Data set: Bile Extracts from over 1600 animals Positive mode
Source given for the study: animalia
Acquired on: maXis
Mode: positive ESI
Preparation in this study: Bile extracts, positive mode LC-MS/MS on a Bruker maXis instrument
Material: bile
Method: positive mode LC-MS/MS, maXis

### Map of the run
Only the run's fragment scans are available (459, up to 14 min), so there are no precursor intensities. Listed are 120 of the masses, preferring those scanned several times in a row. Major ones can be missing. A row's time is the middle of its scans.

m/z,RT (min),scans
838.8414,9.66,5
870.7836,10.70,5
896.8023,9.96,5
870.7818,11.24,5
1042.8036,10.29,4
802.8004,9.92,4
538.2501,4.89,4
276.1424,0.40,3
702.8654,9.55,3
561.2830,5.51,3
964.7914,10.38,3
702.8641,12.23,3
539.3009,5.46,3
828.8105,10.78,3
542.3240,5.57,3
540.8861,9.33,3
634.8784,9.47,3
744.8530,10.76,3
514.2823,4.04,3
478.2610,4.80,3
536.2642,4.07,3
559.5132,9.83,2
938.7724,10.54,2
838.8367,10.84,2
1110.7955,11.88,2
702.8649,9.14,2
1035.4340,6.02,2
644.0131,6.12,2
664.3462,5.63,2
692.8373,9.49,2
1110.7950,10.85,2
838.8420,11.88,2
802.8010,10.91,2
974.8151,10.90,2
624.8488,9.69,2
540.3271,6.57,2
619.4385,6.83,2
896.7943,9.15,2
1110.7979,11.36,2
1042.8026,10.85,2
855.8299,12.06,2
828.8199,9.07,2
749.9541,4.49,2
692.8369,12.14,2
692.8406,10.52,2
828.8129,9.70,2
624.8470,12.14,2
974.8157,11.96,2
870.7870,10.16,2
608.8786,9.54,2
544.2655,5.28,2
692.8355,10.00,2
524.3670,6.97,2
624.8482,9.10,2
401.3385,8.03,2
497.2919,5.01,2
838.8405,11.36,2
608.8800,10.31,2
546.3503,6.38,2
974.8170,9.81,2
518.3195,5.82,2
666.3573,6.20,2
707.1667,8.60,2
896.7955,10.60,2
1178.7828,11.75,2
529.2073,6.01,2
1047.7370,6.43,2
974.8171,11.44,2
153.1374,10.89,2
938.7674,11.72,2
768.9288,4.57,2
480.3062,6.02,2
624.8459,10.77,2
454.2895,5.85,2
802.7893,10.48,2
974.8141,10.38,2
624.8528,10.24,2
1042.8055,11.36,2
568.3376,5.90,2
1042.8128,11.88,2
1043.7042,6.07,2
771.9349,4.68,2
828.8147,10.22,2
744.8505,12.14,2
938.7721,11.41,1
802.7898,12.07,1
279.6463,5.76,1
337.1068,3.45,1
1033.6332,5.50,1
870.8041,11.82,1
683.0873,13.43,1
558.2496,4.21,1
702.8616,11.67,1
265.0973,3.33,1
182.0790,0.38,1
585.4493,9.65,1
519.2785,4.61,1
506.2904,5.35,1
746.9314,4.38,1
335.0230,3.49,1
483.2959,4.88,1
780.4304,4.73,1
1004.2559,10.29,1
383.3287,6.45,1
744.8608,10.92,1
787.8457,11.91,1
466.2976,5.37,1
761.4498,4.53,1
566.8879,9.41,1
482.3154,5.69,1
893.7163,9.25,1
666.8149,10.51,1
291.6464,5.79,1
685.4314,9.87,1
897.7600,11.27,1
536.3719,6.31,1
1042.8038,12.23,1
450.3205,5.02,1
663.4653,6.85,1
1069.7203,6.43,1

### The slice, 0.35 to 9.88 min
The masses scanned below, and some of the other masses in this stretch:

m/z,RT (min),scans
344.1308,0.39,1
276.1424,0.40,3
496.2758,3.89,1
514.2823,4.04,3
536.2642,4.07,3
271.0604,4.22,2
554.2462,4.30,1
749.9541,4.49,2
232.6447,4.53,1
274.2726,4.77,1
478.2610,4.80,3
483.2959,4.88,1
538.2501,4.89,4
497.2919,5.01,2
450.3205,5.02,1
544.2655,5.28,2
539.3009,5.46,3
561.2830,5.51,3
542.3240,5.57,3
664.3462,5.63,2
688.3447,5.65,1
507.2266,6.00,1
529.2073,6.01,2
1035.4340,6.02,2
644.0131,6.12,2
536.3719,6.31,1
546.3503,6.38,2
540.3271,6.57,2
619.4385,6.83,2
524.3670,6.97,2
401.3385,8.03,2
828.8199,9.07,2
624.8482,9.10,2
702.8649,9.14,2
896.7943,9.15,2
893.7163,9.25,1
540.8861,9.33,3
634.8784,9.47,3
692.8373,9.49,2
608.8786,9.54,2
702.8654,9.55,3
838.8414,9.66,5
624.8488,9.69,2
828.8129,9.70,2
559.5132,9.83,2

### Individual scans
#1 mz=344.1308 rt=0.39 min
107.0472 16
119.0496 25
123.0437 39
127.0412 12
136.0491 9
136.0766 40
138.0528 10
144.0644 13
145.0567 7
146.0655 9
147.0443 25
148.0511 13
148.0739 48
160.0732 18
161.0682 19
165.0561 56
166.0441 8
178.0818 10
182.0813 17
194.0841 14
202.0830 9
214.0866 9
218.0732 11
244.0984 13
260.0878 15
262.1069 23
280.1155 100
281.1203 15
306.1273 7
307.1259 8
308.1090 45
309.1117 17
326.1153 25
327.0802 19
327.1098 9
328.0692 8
Likely N-Fructosyl tyrosine, O=C(O)C(Cc1ccc(O)cc1)NCC1(O)OC(CO)C(O)C1O or a close isomer (C15H21NO8, [M+H]+). Likely class: Carboxylic acids and derivatives.
Chance of each structure for C15H21NO8 [M+H]+:
  N-(1-deoxy-fructopyranos-1-yl)-tyrosine betaine, O=C(O)C(Cc1ccc(O)cc1)NCC1(O)OCC(O)C(O)C1O 16%
  N-Fructosyl tyrosine, O=C(O)C(Cc1ccc(O)cc1)NCC1(O)OC(CO)C(O)C1O 16%
  O=C(O)C(Cc1ccc(O)cc1)NCC(=O)C(O)C(O)C(O)CO 4%
  not listed 64%
Peaks:
  m/z 119.0496 C8H7O+
  m/z 123.0437 C7H7O2+
  m/z 127.0412 C9H5N+•
  m/z 144.0644 C6H10NO3+
  m/z 147.0443 C9H7O2+
  m/z 148.0511 C9H8O2+•
  m/z 165.0561 C12H7N+•
  m/z 182.0813 C9H12NO3+
  m/z 214.0866 C13H12NO2+
  m/z 260.0878 C11H16O7+•
  m/z 262.1069 C14H16NO4+
  m/z 280.1155 C14H18NO5+ loss of CH2O2 + H2O

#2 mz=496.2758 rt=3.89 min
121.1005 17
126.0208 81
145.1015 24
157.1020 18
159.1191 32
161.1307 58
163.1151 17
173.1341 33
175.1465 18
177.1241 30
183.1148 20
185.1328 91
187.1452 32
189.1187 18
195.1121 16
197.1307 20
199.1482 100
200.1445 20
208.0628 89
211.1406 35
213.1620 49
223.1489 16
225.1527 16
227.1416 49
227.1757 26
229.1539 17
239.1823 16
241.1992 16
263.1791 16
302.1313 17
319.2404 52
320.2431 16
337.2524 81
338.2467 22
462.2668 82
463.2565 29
Low-mass fragments fit 145.1015 C11H13+, 121.1005 C9H13+.

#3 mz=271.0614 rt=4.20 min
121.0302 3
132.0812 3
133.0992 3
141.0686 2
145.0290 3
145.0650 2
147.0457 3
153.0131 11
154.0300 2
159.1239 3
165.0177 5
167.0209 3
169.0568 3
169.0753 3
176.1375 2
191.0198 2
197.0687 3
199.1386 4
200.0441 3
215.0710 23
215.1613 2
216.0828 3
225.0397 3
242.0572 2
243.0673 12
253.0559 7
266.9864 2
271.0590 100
Losses from the precursor: CO to 243.0673. Low-mass fragments fit 141.0686 C11H9+.

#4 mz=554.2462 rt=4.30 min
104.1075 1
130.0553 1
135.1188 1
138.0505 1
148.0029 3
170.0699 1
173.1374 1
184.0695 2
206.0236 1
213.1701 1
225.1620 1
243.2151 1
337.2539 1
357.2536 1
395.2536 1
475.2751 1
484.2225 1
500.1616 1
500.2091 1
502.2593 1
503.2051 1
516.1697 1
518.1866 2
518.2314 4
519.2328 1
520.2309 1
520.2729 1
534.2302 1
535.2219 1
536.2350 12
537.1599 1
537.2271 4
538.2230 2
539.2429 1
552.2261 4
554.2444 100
Tentative composition C29H36N3O8+. This scan alone may not settle the call.

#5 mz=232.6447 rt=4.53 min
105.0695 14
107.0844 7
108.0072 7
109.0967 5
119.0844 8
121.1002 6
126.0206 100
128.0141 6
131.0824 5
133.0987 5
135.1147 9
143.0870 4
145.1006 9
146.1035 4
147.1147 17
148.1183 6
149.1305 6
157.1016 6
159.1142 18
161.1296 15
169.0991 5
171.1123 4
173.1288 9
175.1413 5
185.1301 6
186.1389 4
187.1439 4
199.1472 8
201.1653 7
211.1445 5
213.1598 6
Unassigned.

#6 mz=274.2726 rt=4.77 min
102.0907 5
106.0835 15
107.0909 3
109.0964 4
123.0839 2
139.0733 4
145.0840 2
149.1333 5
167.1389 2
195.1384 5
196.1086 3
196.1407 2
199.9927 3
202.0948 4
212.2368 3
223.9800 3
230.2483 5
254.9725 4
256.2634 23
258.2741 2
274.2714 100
Composition C16H36NO2+; not identified further.

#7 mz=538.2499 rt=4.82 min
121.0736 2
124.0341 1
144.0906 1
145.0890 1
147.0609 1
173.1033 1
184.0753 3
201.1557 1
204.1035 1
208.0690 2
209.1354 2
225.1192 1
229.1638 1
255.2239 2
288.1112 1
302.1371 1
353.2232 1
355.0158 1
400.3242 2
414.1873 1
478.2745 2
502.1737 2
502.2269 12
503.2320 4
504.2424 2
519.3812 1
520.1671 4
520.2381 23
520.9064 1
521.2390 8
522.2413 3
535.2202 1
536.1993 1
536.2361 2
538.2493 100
Losses from the precursor: H2O to 520.2381, 2 H2O to 502.2269.

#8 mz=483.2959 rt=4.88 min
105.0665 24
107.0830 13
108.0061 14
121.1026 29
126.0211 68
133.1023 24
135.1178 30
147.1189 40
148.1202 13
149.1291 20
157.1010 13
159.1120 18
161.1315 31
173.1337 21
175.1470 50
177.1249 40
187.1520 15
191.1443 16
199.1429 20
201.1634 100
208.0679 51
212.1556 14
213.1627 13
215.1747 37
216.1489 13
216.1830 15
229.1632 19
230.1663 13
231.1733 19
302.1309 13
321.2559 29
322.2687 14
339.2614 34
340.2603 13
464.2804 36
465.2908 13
Low-mass fragments fit 161.1315 C12H17+, 157.1010 C12H13+.

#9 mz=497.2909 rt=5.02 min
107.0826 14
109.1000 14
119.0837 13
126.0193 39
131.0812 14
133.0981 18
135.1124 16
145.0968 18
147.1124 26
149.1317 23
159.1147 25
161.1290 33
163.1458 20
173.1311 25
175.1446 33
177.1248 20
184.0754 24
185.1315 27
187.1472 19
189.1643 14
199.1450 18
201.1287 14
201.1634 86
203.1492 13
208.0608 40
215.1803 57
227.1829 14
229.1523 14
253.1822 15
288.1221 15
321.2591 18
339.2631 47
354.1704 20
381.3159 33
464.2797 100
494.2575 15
Composition C27H45O6S+; not identified further. This scan alone may not settle the call. Some main peaks are unassigned, so the spectrum may be mixed.

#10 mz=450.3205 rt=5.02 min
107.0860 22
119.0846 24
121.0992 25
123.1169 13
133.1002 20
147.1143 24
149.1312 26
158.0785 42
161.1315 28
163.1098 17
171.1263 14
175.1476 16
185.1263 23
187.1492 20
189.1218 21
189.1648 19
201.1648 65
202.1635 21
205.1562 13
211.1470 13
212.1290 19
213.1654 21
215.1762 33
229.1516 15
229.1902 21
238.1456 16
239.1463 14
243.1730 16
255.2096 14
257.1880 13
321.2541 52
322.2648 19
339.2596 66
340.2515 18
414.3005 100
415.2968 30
Composition C26H44NO5+; not identified further. This scan alone may not settle the call.

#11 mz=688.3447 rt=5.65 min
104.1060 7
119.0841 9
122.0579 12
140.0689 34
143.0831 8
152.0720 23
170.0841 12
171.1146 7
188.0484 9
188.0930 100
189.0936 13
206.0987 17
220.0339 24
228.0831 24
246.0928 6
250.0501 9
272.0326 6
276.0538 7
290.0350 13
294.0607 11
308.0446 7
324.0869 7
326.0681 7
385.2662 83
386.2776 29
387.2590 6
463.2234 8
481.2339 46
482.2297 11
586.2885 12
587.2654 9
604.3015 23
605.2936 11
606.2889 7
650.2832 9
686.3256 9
Tentative composition C33H55NO12P+. This scan alone may not settle the call.
Peaks:
  m/z 104.1060 C5H14NO+
  m/z 119.0841 C9H11+
  m/z 250.0501 C15H8NO3+
  m/z 294.0607 C13H12NO7+
  m/z 308.0446 C17H11NO3P+
  m/z 324.0869 C18H14NO5+
  m/z 463.2234 C25H36O6P+
  m/z 481.2339 C25H38O7P+
  m/z 482.2297 C24H37NO7P+
  m/z 586.2885 C32H45NO7P+
  m/z 604.3015 C32H47NO8P+

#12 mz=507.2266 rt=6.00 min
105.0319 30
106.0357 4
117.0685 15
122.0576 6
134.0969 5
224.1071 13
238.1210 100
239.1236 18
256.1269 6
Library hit: Asperphenamate; C32H30N2O4; [M+H]+; O=C(NC(COC(=O)C(Cc1ccccc1)NC(=O)c1ccccc1)Cc1ccccc1)c1ccccc1.
Peaks:
  m/z 117.0685 C9H9+
  m/z 224.1071 C15H14NO+
  m/z 238.1210 C16H16NO+

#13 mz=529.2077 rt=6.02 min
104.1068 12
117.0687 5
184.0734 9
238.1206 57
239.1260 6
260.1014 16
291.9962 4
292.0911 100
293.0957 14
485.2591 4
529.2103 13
Elutes with scan 12, and together they fit one molecule, C32H30N2O4, as [M+H]+ there and [M+Na]+ here. Best structure, with high confidence: Asperphenamate, O=C(NC(COC(=O)C(Cc1ccccc1)NC(=O)c1ccccc1)Cc1ccccc1)c1ccccc1 (C32H30N2O4, [M+Na]+).

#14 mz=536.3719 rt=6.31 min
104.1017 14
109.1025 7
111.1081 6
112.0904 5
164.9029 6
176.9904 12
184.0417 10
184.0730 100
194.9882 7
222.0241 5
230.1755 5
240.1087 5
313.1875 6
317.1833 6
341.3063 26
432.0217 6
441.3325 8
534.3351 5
Likely formula C27H54NO7P ([M+H]+, ion C27H55NO7P+). This scan alone may not settle the call.
Chance of each structure for C27H54NO7P [M+H]+:
  CCCCCCC1CC1CCCCCCCCCC(=O)OCC(O)COP(=O)([O-])OCC[N+](C)(C)C 15%
  not listed 85%
Peaks:
  m/z 184.0730 C5H15NO4P+
  m/z 230.1755 C12H24NO3+
  m/z 341.3063 C24H39N+•
  m/z 441.3325 C22H50O6P+ loss of C5H5NO

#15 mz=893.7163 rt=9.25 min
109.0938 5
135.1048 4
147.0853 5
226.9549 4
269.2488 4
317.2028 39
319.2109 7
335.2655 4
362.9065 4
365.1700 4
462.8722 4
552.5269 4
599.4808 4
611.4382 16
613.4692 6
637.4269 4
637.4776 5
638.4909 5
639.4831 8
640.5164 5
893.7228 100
Tentative composition C55H98NaO7+. This spectrum alone may not be enough to confirm it.

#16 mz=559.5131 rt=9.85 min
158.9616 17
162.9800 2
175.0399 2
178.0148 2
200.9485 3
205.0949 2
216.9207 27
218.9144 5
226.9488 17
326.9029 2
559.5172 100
Likely inorganic or metal-containing ion.

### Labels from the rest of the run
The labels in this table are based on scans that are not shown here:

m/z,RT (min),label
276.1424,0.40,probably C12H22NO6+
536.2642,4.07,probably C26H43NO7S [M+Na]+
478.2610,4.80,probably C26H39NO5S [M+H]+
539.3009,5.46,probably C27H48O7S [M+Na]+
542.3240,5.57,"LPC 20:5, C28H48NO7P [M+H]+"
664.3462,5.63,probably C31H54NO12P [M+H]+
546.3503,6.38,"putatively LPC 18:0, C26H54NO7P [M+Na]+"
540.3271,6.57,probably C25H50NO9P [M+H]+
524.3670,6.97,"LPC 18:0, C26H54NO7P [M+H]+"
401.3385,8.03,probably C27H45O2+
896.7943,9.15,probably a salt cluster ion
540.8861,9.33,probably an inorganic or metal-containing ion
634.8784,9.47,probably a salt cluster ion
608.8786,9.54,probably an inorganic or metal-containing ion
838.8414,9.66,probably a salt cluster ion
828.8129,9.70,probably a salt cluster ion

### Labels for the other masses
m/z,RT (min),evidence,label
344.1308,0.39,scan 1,"likely N-Fructosyl tyrosine or an isomer, C15H21NO8 [M+H]+"
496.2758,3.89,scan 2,unknown
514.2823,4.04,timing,probably [M+H]+ of the molecule that gives 536.2642 (C26H43NO7S)
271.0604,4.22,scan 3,unknown
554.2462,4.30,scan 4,tentatively C29H36N3O8+
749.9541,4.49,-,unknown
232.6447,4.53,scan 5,unknown
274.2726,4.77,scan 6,probably C16H36NO2+
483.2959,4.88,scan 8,unknown
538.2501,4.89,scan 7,unknown
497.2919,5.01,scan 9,probably C27H45O6S+ (the spectrum may be mixed)
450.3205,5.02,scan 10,probably C26H44NO5+
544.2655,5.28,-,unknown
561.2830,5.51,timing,probably [M+2Na-H]+ of the molecule that gives 539.3009 (C27H48O7S)
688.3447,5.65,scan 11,tentatively C33H55NO12P+
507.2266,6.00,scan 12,"putatively Asperphenamate, C32H30N2O4 [M+H]+"
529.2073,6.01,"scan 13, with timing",probably [M+Na]+ of the molecule that gives 507.2266 (putatively Asperphenamate)
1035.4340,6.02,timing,probably [2M+Na]+ of the molecule that gives 507.2266 (putatively Asperphenamate)
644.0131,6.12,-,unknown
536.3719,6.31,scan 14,probably C27H54NO7P [M+H]+
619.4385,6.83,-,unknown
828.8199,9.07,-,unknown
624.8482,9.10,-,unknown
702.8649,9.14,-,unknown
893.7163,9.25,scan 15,tentatively C55H98NaO7+
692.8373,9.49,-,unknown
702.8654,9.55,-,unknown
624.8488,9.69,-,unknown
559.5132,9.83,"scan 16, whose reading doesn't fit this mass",unknown

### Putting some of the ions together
- At 4.07 min, 2 masses probably come from one molecule, C26H43NO7S: 536.2642 [M+Na]+ and 514.2823 [M+H]+.
- At 5.46 min, 2 masses probably come from one molecule, C27H48O7S: 539.3009 [M+Na]+ and 561.2830 [M+2Na-H]+.
- At 6.00 min, 3 masses probably come from one molecule, putatively Asperphenamate (C32H30N2O4): 507.2266 [M+H]+, 529.2073 [M+Na]+ and 1035.4340 [2M+Na]+.